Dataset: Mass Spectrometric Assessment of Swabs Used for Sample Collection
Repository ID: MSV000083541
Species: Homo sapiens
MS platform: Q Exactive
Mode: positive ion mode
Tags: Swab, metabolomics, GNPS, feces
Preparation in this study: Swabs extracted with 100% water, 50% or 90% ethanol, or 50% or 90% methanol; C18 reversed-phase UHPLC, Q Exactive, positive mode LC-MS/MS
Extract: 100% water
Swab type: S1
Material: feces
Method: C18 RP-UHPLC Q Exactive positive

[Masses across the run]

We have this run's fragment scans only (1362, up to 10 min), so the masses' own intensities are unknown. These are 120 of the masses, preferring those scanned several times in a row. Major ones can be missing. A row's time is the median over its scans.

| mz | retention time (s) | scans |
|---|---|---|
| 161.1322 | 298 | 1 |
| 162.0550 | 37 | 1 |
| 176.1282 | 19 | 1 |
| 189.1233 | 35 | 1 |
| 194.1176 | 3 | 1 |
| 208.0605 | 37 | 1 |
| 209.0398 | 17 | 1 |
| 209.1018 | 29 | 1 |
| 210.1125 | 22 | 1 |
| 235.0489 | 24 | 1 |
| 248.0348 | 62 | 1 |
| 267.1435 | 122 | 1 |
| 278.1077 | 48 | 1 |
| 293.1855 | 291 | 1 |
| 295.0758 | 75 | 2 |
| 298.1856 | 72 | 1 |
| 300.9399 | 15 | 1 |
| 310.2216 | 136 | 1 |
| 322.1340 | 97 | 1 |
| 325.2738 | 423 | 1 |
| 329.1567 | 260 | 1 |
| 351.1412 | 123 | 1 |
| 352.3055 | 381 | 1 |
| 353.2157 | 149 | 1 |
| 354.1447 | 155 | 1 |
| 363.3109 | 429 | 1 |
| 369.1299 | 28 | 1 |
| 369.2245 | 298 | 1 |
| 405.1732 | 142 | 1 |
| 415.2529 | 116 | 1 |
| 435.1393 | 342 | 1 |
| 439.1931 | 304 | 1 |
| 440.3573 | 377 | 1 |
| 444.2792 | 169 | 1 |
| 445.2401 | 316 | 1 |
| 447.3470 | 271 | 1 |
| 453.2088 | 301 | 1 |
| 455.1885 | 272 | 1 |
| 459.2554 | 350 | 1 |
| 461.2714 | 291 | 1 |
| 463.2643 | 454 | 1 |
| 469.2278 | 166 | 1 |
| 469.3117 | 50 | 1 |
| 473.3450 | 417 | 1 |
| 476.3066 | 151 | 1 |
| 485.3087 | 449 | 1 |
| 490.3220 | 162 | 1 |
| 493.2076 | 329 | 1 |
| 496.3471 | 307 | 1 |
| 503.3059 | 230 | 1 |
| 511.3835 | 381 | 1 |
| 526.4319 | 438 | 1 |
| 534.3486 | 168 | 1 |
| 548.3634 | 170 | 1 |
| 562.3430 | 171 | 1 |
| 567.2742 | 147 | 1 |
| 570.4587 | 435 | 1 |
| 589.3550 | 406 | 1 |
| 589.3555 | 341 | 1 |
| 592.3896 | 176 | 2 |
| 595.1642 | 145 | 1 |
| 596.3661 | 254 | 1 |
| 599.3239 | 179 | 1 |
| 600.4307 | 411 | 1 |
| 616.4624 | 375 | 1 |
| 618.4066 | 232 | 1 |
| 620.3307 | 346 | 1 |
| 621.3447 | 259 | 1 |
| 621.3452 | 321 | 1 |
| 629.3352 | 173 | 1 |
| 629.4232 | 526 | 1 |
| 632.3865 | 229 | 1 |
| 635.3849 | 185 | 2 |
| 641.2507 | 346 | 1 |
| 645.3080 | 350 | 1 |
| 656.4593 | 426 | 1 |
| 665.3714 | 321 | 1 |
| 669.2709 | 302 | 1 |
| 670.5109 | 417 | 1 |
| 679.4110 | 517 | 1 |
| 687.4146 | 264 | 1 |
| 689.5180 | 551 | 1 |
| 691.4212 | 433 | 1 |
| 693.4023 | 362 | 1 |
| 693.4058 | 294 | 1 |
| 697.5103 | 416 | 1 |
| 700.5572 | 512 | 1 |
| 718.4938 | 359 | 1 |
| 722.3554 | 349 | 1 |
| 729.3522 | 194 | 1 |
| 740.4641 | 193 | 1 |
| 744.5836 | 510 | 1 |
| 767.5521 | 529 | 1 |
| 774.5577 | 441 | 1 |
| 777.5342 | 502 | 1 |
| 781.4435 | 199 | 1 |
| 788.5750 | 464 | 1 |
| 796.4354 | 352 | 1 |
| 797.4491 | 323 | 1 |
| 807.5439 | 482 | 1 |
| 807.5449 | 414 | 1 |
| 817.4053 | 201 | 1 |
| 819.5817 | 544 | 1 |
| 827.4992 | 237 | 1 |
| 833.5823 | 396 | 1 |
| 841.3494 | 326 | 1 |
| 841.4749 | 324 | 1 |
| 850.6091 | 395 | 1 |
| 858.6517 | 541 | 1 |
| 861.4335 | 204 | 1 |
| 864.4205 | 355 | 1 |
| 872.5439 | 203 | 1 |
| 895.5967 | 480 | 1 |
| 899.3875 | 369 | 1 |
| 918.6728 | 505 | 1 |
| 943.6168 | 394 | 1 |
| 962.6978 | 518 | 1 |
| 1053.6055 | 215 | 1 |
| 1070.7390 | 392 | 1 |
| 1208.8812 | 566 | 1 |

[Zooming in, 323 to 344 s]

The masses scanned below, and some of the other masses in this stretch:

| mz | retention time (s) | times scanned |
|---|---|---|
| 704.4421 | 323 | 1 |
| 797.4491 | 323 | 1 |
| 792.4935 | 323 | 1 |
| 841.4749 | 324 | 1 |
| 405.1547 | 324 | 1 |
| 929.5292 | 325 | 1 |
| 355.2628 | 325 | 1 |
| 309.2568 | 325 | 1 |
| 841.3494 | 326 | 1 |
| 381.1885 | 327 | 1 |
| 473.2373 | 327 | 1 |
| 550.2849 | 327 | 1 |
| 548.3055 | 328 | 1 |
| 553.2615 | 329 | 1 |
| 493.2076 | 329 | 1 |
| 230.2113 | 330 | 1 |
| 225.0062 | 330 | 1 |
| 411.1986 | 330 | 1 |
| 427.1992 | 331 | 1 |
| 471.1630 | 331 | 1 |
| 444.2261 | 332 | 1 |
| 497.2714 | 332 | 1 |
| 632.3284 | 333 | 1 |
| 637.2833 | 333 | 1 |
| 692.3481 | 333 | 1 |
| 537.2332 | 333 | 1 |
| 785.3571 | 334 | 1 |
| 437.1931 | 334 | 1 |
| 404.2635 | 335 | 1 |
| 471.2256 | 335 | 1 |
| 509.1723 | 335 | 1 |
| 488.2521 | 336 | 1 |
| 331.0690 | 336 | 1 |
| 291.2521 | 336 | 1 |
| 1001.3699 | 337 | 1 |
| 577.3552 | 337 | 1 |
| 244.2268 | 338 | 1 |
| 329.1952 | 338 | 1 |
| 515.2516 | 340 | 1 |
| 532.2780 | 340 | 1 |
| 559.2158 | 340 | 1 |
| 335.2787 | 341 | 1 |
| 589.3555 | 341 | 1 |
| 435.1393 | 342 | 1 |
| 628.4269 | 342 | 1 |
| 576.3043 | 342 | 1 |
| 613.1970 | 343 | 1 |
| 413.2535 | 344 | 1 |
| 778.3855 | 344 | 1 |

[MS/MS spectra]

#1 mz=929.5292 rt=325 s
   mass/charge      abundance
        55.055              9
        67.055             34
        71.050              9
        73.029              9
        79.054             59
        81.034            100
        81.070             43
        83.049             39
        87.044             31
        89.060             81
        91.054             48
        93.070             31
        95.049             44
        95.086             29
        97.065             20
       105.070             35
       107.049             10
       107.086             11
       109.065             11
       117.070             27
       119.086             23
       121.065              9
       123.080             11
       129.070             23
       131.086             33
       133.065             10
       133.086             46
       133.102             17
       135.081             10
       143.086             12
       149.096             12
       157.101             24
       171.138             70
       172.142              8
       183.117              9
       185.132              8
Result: Small ions: 171.138 C10H19O2+, 157.101 C12H13+, 149.096 C10H13O+, 143.086 C11H11+, 135.081 C9H11O+, 131.086 C10H11+, 129.070 C10H9+, 121.065 C8H9O+, 119.086 C9H11+, 117.070 C9H9+, 109.065 C7H9O+, 107.086 C8H11+, 107.049 C7H7O+, 105.070 C8H9+, 97.065 C6H9O+, 95.086 C7H11+, 95.049 C6H7O+, 93.070 C7H9+, 91.054 C7H7+, 89.060 C4H9O2+, 87.044 C4H7O2+, 83.049 C5H7O+, 81.070 C6H9+, 81.034 C5H5O+, 79.054 C6H7+, 73.029 C3H5O2+, 71.050 C4H7O+, 67.055 C5H7+, 55.055 C4H7+. Often a marker: 91.054 (benzyl or tropylium), 89.060 (polyethylene glycol unit); isomers are possible.

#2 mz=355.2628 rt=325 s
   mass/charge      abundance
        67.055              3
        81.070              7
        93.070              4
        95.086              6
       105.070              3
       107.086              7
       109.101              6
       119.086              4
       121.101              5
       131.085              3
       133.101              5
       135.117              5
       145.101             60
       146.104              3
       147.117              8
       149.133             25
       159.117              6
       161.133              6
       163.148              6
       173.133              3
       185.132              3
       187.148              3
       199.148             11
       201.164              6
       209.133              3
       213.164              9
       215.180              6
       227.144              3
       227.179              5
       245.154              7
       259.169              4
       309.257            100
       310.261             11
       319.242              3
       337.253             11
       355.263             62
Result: Composition C24H35O2+; not identified further.
Peaks:
355.263 = precursor
337.253 = C24H33O+ (loss of H2O)
309.257 = C23H33+ (loss of CH2O2)
245.154 = C16H21O2+ (loss of C8H14)
227.179 = C17H23+ (loss of C7H12O2)
215.180 = C16H23+ (loss of C8H12O2)
213.164 = C16H21+ (loss of C8H14O2)
201.164 = C15H21+ (loss of C9H14O2)
199.148 = C15H19+ (loss of C9H16O2)
163.148 = C12H19+ (loss of C12H16O2)
161.133 = C12H17+ (loss of C12H18O2)
159.117 = C12H15+ (loss of C12H20O2)
149.133 = C11H17+
147.117 = C11H15+
145.101 = C11H13+
135.117 = C10H15+
121.101 = C9H13+
119.086 = C9H11+
109.101 = C8H13+
107.086 = C8H11+
95.086 = C7H11+
93.070 = C7H9+
81.070 = C6H9+

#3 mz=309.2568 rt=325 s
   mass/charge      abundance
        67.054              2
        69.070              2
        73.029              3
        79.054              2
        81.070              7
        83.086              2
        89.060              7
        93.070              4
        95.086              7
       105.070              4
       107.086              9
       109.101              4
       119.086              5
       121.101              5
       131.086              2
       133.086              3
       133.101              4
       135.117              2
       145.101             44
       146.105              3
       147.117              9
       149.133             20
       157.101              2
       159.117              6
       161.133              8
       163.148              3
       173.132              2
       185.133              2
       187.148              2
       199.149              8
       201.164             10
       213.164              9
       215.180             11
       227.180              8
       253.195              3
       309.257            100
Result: Composition C23H33+; not identified further. Possibly formed in the source.
Peaks:
309.257 = precursor
253.195 = C19H25+ (loss of C4H8)
227.180 = C17H23+ (loss of C6H10)
215.180 = C16H23+ (loss of C7H10)
213.164 = C16H21+ (loss of C7H12)
201.164 = C15H21+ (loss of C8H12)
199.149 = C15H19+ (loss of C8H14)
187.148 = C14H19+ (loss of C9H14)
185.133 = C14H17+ (loss of C9H16)
173.132 = C13H17+ (loss of C10H16)
163.148 = C12H19+ (loss of C11H14)
161.133 = C12H17+ (loss of C11H16)
159.117 = C12H15+ (loss of C11H18)
157.101 = C12H13+ (loss of C11H20)
149.133 = C11H17+ (loss of C12H16)
147.117 = C11H15+ (loss of C12H18)
145.101 = C11H13+ (loss of C12H20)
135.117 = C10H15+ (loss of C13H18)
131.086 = C10H11+ (loss of C13H22)
121.101 = C9H13+ (loss of C14H20)
119.086 = C9H11+ (loss of C14H22)
109.101 = C8H13+
107.086 = C8H11+
105.070 = C8H9+
95.086 = C7H11+
93.070 = C7H9+
83.086 = C6H11+
81.070 = C6H9+
79.054 = C6H7+
69.070 = C5H9+
67.054 = C5H7+

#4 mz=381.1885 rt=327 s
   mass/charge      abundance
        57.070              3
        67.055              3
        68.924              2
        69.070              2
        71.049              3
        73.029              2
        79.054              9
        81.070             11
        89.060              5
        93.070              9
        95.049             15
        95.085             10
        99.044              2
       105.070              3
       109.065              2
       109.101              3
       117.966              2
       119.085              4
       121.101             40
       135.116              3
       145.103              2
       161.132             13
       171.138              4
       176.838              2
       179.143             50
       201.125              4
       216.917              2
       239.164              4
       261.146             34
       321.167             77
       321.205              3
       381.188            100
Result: C18H30NaO7+; most likely C18H30O7 as [M+Na]+. No structure assigned.
Peaks:
381.188 = precursor
321.167 = C16H26NaO5+ (loss of C2H4O2)
261.146 = C14H22NaO3+ (loss of C4H8O4)
239.164 = C14H23O3+ (loss of C4H7NaO4)
201.125 = C12H18NaO+ (loss of C6H12O6)
179.143 = C12H19O+
171.138 = C10H19O2+
161.132 = C12H17+
121.101 = C9H13+
119.085 = C9H11+
109.101 = C8H13+
95.085 = C7H11+
95.049 = C6H7O+
93.070 = C7H9+
89.060 = C4H9O2+
81.070 = C6H9+
79.054 = C6H7+
71.049 = C4H7O+
67.055 = C5H7+
57.070 = C4H9+

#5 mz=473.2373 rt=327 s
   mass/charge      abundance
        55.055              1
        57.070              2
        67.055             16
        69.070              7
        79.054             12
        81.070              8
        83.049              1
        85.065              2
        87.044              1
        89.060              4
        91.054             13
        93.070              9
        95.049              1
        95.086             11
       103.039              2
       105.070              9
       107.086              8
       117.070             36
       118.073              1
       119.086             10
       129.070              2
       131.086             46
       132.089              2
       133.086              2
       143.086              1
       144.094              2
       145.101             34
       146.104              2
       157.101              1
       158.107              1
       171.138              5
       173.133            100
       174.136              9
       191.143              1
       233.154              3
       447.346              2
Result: Composition C23H37O10+; not identified further.
Peaks:
173.133 = C13H17+
171.138 = C10H19O2+
145.101 = C11H13+
131.086 = C10H11+
119.086 = C9H11+
117.070 = C9H9+
107.086 = C8H11+
105.070 = C8H9+
95.086 = C7H11+
93.070 = C7H9+
91.054 = C7H7+
89.060 = C4H9O2+
81.070 = C6H9+
79.054 = C6H7+
69.070 = C5H9+
67.055 = C5H7+

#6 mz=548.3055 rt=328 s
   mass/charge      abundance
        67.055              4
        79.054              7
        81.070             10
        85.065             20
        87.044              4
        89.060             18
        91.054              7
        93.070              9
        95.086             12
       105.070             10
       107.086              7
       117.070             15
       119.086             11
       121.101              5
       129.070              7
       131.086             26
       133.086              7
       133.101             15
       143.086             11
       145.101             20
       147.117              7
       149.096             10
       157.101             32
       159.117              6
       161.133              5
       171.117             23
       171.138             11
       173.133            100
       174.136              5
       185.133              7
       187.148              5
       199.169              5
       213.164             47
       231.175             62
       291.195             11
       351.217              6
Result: C26H46NO11+; most likely C26H42O11 as [M+NH4]+. No structure assigned.
Peaks:
351.217 = C20H31O5+ (loss of C6H15NO6)
291.195 = C18H27O3+
231.175 = C16H23O+
213.164 = C16H21+
199.169 = C12H23O2+
187.148 = C14H19+
185.133 = C14H17+
173.133 = C13H17+
171.138 = C10H19O2+
171.117 = C13H15+
161.133 = C12H17+
159.117 = C12H15+
157.101 = C12H13+
149.096 = C10H13O+
147.117 = C11H15+
145.101 = C11H13+
143.086 = C11H11+
131.086 = C10H11+
129.070 = C10H9+
121.101 = C9H13+
119.086 = C9H11+
117.070 = C9H9+
107.086 = C8H11+
105.070 = C8H9+
95.086 = C7H11+
93.070 = C7H9+
91.054 = C7H7+
89.060 = C4H9O2+
87.044 = C4H7O2+
85.065 = C5H9O+
81.070 = C6H9+
79.054 = C6H7+
67.055 = C5H7+

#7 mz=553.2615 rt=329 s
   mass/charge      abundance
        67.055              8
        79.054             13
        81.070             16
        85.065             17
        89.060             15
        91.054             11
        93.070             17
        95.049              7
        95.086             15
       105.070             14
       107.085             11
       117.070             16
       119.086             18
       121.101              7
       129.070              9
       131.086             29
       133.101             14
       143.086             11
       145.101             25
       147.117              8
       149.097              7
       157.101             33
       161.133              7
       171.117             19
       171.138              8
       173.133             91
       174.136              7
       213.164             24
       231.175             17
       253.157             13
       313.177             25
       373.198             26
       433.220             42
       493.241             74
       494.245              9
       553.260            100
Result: Appears at about the same time as scan 6, and the two masses fit one molecule, C26H42O11, as [M+NH4]+ there and [M+Na]+ here. That would make the ion C26H42NaO11+.
Peaks:
553.260 = precursor
493.241 = C24H38NaO9+ (loss of C2H4O2)
433.220 = C22H34NaO7+ (loss of C4H8O4)
373.198 = C20H30NaO5+ (loss of C6H12O6)
313.177 = C18H26NaO3+
253.157 = C16H22NaO+
231.175 = C16H23O+
213.164 = C16H21+
173.133 = C13H17+
171.138 = C10H19O2+
171.117 = C13H15+
161.133 = C12H17+
157.101 = C12H13+
149.097 = C10H13O+
147.117 = C11H15+
145.101 = C11H13+
143.086 = C11H11+
131.086 = C10H11+
129.070 = C10H9+
121.101 = C9H13+
119.086 = C9H11+
117.070 = C9H9+
107.085 = C8H11+
105.070 = C8H9+
95.086 = C7H11+
95.049 = C6H7O+
93.070 = C7H9+
91.054 = C7H7+
89.060 = C4H9O2+
85.065 = C5H9O+
81.070 = C6H9+
79.054 = C6H7+
67.055 = C5H7+

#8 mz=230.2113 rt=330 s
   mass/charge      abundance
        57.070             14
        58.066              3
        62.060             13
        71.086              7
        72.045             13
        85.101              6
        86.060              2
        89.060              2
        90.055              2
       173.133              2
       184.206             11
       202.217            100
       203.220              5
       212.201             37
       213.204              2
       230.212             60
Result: C13H28NO2+; most likely C13H27NO2 as [M+H]+. No structure assigned.
Peaks:
230.212 = precursor
212.201 = C13H26NO+ (loss of H2O)
202.217 = C12H28NO+ (loss of CO)
184.206 = C12H26N+ (loss of CH2O2)
85.101 = C6H13+ (loss of C7H15NO2)
72.045 = C3H6NO+ (loss of C10H22O)
71.086 = C5H11+ (loss of C8H17NO2)
62.060 = C2H8NO+ (loss of C11H20O)
57.070 = C4H9+ (loss of C9H19NO2)

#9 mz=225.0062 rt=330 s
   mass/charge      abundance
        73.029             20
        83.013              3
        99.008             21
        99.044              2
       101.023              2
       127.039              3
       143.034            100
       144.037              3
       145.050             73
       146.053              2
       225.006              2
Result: Ion formula probably C6H9O7S+.
Peaks:
225.006 = precursor
145.050 = C6H9O4+ (loss of SO3)
143.034 = C6H7O4+ (loss of H2O3S)
99.008 = C4H3O3+ (loss of C2H6O4S)
73.029 = C3H5O2+ (loss of C3H4O5S)

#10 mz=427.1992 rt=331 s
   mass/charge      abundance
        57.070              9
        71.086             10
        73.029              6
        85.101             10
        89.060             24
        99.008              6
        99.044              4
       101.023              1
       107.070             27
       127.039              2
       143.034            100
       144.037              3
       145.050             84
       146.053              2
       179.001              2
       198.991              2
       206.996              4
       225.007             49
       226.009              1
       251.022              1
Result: C18H35O9S+; most likely C18H34O9S as [M+H]+. No structure assigned.
Peaks:
225.007 = C6H9O7S+
145.050 = C6H9O4+
143.034 = C6H7O4+
107.070 = C4H11O3+
99.044 = C5H7O2+
99.008 = C4H3O3+
89.060 = C4H9O2+
85.101 = C6H13+
73.029 = C3H5O2+
71.086 = C5H11+
57.070 = C4H9+
Ranked candidates for C18H34O9S [M+H]+:
CCCCCCCCCCOCCOCCOC(=O)CC(C(=O)O)S(=O)(=O)O (in silico), p=9%
CCCCCCCCCCOCCOCCOC(=O)C(CC(=O)O)S(=O)(=O)O (in silico), p=7%
not listed, p=84%

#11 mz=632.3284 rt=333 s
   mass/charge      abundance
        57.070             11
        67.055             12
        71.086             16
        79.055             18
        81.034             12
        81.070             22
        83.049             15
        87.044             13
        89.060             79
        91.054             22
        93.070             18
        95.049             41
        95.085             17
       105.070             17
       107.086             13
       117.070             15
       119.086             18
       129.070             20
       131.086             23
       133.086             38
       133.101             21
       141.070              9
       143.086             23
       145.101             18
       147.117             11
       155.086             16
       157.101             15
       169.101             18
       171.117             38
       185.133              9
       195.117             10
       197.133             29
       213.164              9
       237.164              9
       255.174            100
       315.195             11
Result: C30H50NO13+; most likely C30H46O13 as [M+NH4]+. No structure assigned.
Peaks:
315.195 = C20H27O3+
255.174 = C18H23O+
237.164 = C18H21+
213.164 = C16H21+
197.133 = C15H17+
195.117 = C15H15+
185.133 = C14H17+
171.117 = C13H15+
169.101 = C13H13+
157.101 = C12H13+
155.086 = C12H11+
147.117 = C11H15+
145.101 = C11H13+
143.086 = C11H11+
141.070 = C11H9+
131.086 = C10H11+
129.070 = C10H9+
119.086 = C9H11+
117.070 = C9H9+
107.086 = C8H11+
105.070 = C8H9+
95.085 = C7H11+
95.049 = C6H7O+
93.070 = C7H9+
91.054 = C7H7+
89.060 = C4H9O2+
87.044 = C4H7O2+
83.049 = C5H7O+
81.070 = C6H9+
81.034 = C5H5O+
79.055 = C6H7+
71.086 = C5H11+
67.055 = C5H7+
57.070 = C4H9+

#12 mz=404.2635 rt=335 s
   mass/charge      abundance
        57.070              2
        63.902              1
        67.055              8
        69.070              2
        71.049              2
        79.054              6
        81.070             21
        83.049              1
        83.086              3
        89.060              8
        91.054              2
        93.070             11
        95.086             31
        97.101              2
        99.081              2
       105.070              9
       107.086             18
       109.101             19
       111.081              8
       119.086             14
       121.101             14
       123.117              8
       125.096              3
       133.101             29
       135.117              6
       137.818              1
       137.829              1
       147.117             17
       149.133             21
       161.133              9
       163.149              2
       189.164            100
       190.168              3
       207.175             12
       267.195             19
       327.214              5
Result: C20H38NO7+; most likely C20H34O7 as [M+NH4]+. No structure assigned.
Peaks:
267.195 = C16H27O3+ (loss of C4H11NO4)
207.175 = C14H23O+ (loss of C6H15NO6)
189.164 = C14H21+
161.133 = C12H17+
149.133 = C11H17+
147.117 = C11H15+
135.117 = C10H15+
123.117 = C9H15+
121.101 = C9H13+
119.086 = C9H11+
111.081 = C7H11O+
109.101 = C8H13+
107.086 = C8H11+
105.070 = C8H9+
95.086 = C7H11+
93.070 = C7H9+
89.060 = C4H9O2+
81.070 = C6H9+
79.054 = C6H7+
67.055 = C5H7+

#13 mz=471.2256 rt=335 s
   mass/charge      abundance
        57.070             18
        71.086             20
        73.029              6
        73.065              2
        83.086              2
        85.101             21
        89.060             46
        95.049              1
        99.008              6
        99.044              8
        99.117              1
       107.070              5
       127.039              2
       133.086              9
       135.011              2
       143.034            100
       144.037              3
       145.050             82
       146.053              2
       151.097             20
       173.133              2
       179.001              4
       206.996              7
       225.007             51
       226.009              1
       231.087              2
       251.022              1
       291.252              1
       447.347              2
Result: Composition C20H39O10S+; not identified further. Class: Fatty Acyls.
Peaks:
225.007 = C6H9O7S+
206.996 = C6H7O6S+
151.097 = C6H15O4+
145.050 = C6H9O4+
143.034 = C6H7O4+
107.070 = C4H11O3+
99.044 = C5H7O2+
99.008 = C4H3O3+
89.060 = C4H9O2+
85.101 = C6H13+
73.029 = C3H5O2+
71.086 = C5H11+
57.070 = C4H9+

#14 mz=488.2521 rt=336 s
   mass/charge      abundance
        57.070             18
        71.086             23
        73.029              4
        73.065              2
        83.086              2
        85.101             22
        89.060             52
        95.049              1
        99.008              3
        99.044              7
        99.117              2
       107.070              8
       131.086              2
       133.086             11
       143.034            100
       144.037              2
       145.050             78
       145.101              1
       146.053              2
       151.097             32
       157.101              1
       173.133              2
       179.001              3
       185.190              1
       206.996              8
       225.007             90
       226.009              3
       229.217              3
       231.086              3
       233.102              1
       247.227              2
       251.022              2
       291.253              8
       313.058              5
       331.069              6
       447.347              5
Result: C20H42NO10S+; most likely C20H38O10S as [M+NH4]+. No structure assigned.
Peaks:
331.069 = C10H19O10S+ (loss of C10H23N)
291.253 = C16H35O4+ (loss of C4H7NO6S)
225.007 = C6H9O7S+
206.996 = C6H7O6S+
151.097 = C6H15O4+
145.050 = C6H9O4+
143.034 = C6H7O4+
107.070 = C4H11O3+
99.044 = C5H7O2+
89.060 = C4H9O2+
85.101 = C6H13+
71.086 = C5H11+
57.070 = C4H9+
Ranked candidates for C20H38O10S [M+NH4]+:
CCCCCCCCCCOCCOCCOCCOC(=O)CC(C(=O)O)S(=O)(=O)O (in silico), p=8%
CCCCCCCCCCOCCOCCOCCOC(=O)C(CC(=O)O)S(=O)(=O)O (in silico), p=6%
not listed, p=86%

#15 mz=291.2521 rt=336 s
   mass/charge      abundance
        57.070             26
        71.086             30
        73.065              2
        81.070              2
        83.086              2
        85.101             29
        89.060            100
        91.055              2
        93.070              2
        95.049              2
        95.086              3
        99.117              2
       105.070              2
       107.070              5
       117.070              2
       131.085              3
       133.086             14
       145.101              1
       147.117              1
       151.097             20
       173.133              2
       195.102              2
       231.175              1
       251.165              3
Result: [M+H]+ of C16H34O4; a weak lead is 2-[2-(2-decoxyethoxy)ethoxy]ethanol, CCCCCCCCCCOCCOCCOCCO or something close to it.
Peaks:
151.097 = C6H15O4+ (loss of C10H20)
107.070 = C4H11O3+ (loss of C12H24O)
85.101 = C6H13+
71.086 = C5H11+
57.070 = C4H9+
Ranked candidates for C16H34O4 [M+H]+:
2-[2-(2-decoxyethoxy)ethoxy]ethanol, CCCCCCCCCCOCCOCCOCCO, p=33%
2-[2-(2-decan-2-yloxyethoxy)ethoxy]ethanol, CCCCCCCCC(C)OCCOCCOCCO, p=4%
not listed, p=63%

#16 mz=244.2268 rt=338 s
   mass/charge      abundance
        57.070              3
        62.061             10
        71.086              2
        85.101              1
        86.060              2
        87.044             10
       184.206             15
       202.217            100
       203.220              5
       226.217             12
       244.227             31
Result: C14H30NO2+; most likely C14H29NO2 as [M+H]+. No structure assigned.
Peaks:
244.227 = precursor
226.217 = C14H28NO+ (loss of H2O)
202.217 = C12H28NO+ (loss of C2H2O)
184.206 = C12H26N+ (loss of C2H4O2)
87.044 = C4H7O2+ (loss of C10H23N)
62.061 = C2H8NO+ (loss of C12H22O)
Ranked candidates for C14H29NO2 [M+H]+:
CCCCCCCCCCN(CCO)C(C)=O (in silico), p=21%
not listed, p=79%

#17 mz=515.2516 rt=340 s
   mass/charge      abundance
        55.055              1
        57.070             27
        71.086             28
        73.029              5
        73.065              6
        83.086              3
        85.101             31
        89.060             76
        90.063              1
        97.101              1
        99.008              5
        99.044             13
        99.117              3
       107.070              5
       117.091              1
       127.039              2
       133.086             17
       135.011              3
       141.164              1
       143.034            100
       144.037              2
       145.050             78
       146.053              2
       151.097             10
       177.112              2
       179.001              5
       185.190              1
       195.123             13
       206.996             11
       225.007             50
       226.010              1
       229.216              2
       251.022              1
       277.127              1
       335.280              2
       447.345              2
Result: Composition C22H43O11S+; not identified further.
Peaks:
225.007 = C6H9O7S+
206.996 = C6H7O6S+
195.123 = C8H19O5+
179.001 = C5H7O5S+
151.097 = C6H15O4+
145.050 = C6H9O4+
143.034 = C6H7O4+
107.070 = C4H11O3+
99.044 = C5H7O2+
99.008 = C4H3O3+
89.060 = C4H9O2+
85.101 = C6H13+
73.065 = C4H9O+
73.029 = C3H5O2+
71.086 = C5H11+
57.070 = C4H9+

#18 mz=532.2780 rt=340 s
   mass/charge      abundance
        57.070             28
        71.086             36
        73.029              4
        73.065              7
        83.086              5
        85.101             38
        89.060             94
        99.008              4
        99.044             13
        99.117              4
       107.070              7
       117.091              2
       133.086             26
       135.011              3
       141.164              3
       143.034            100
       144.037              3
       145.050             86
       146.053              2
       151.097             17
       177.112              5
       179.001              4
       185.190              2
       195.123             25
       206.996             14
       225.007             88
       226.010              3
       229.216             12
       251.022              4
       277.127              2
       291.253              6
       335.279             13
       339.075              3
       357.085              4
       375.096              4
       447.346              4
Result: C22H46NO11S+; most likely C22H42O11S as [M+NH4]+. No structure assigned.
Peaks:
375.096 = C12H23O11S+ (loss of C10H23N)
335.279 = C18H39O5+ (loss of C4H7NO6S)
291.253 = C16H35O4+
229.216 = C14H29O2+
225.007 = C6H9O7S+
206.996 = C6H7O6S+
195.123 = C8H19O5+
179.001 = C5H7O5S+
151.097 = C6H15O4+
145.050 = C6H9O4+
143.034 = C6H7O4+
107.070 = C4H11O3+
99.044 = C5H7O2+
99.008 = C4H3O3+
89.060 = C4H9O2+
85.101 = C6H13+
83.086 = C6H11+
73.065 = C4H9O+
73.029 = C3H5O2+
71.086 = C5H11+
57.070 = C4H9+
Ranked candidates for C22H42O11S [M+NH4]+:
CCCCCCCCCCOCCOCCOCCOCCOC(=O)CC(C(=O)O)S(=O)(=O)O (in silico), p=8%
CCCCCCCCCCOCCOCCOCCOCCOC(=O)C(CC(=O)O)S(=O)(=O)O (in silico), p=4%
not listed, p=88%

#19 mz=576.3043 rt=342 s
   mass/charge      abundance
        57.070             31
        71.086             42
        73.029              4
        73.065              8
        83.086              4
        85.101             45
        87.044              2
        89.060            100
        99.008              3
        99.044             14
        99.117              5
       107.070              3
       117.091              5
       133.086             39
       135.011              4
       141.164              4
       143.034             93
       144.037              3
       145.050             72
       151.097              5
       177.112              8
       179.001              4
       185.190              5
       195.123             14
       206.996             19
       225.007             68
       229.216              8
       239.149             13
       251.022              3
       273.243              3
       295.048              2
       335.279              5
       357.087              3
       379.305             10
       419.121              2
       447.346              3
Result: C24H50NO12S+; most likely C24H46O12S as [M+NH4]+. No structure assigned.
Peaks:
379.305 = C20H43O6+ (loss of C4H7NO6S)
335.279 = C18H39O5+
239.149 = C10H23O6+
229.216 = C14H29O2+
225.007 = C6H9O7S+
206.996 = C6H7O6S+
195.123 = C8H19O5+
185.190 = C12H25O+
179.001 = C5H7O5S+
151.097 = C6H15O4+
145.050 = C6H9O4+
143.034 = C6H7O4+
141.164 = C10H21+
135.011 = C4H7O3S+
117.091 = C6H13O2+
99.117 = C7H15+
99.044 = C5H7O2+
89.060 = C4H9O2+
85.101 = C6H13+
83.086 = C6H11+
73.065 = C4H9O+
71.086 = C5H11+
57.070 = C4H9+

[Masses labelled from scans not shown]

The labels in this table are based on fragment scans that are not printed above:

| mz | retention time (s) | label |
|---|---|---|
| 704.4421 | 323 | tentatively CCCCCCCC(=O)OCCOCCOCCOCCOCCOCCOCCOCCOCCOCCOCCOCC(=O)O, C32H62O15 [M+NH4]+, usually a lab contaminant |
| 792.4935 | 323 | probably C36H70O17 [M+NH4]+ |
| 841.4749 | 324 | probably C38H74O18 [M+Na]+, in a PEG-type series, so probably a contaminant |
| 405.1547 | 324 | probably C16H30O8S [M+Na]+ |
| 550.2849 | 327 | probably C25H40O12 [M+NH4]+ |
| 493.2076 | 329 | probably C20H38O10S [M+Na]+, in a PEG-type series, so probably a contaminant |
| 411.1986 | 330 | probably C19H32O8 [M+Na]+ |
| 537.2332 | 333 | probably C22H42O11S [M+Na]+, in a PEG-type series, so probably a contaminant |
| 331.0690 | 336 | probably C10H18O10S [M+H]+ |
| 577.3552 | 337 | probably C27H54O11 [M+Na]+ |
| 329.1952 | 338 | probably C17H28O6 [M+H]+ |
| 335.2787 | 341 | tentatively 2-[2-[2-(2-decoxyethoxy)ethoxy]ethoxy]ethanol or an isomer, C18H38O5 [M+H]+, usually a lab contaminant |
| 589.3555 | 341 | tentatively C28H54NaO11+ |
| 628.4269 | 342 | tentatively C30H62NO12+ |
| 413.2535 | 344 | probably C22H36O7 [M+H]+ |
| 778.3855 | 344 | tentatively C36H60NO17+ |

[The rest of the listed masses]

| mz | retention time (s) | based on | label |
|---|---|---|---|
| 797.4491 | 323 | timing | probably [M+Na]+ of the molecule that gives 792.4935 (C36H70O17) |
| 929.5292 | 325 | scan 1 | unlabelled |
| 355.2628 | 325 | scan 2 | C24H35O2+ |
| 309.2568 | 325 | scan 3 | probably C23H33+ |
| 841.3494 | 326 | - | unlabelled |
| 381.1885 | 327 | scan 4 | probably C18H30O7 [M+Na]+ |
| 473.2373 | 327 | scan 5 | C23H37O10+ |
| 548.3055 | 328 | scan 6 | probably C26H42O11 [M+NH4]+ |
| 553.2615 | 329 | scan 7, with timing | probably [M+Na]+ of the molecule that gives 548.3055 (C26H42O11) |
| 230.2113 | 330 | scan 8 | probably C13H27NO2 [M+H]+ |
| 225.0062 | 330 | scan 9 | tentatively C6H9O7S+ |
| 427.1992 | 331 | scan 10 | probably C18H34O9S [M+H]+ |
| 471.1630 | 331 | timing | probably [M+2Na-H]+ of the molecule that gives 427.1992 (C18H34O9S) |
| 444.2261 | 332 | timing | probably [M+NH4]+ of the molecule that gives 427.1992 (C18H34O9S) |
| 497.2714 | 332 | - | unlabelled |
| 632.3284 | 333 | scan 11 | probably C30H46O13 [M+NH4]+ |
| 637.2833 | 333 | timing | probably [M+Na]+ of the molecule that gives 632.3284 (C30H46O13) |
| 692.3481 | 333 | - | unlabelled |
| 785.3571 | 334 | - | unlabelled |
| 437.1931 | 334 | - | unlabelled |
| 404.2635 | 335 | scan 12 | probably C20H34O7 [M+NH4]+ |
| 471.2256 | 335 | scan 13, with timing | probably [M+H]+ of the molecule that gives 488.2521 (C20H38O10S), in a PEG-type series, so probably a contaminant |
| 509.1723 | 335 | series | likely an ethoxylated polymer, one of a series with steps of C2H4O |
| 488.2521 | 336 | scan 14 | probably C20H38O10S [M+NH4]+, in a PEG-type series, so probably a contaminant |
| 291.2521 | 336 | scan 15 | tentatively 2-[2-(2-decoxyethoxy)ethoxy]ethanol or an isomer, C16H34O4 [M+H]+, usually a lab contaminant |
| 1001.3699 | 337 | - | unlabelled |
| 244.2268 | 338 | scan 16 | probably C14H29NO2 [M+H]+ |
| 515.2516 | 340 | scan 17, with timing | probably [M+H]+ of the molecule that gives 532.2780 (C22H42O11S), in a PEG-type series, so probably a contaminant |
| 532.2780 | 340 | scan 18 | probably C22H42O11S [M+NH4]+, in a PEG-type series, so probably a contaminant |
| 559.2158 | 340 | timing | probably [M+2Na-H]+ of the molecule that gives 532.2780 (C22H42O11S), in a PEG-type series, so probably a contaminant |
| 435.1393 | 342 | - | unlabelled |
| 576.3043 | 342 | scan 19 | probably C24H46O12S [M+NH4]+, in a PEG-type series, so probably a contaminant |
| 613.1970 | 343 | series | likely an ethoxylated polymer, one of a series with steps of C2H4O |

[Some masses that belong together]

- At 323 s, 2 masses probably come from one molecule, C36H70O17: 792.4935 [M+NH4]+ and 797.4491 [M+Na]+.
- At 328 s, 2 masses probably come from one molecule, C26H42O11: 548.3055 [M+NH4]+ and 553.2615 [M+Na]+.
- At 331 s, 3 masses probably come from one molecule, C18H34O9S: 427.1992 [M+H]+, 444.2261 [M+NH4]+ and 471.1630 [M+2Na-H]+.
- At 333 s, 2 masses probably come from one molecule, C30H46O13: 632.3284 [M+NH4]+ and 637.2833 [M+Na]+.
- At 336 s, 2 masses probably come from one molecule, C20H38O10S, in a PEG-type series, so probably a contaminant: 488.2521 [M+NH4]+ and 471.2256 [M+H]+.
- At 340 s, 3 masses probably come from one molecule, C22H42O11S, in a PEG-type series, so probably a contaminant: 532.2780 [M+NH4]+, 515.2516 [M+H]+ and 559.2158 [M+2Na-H]+.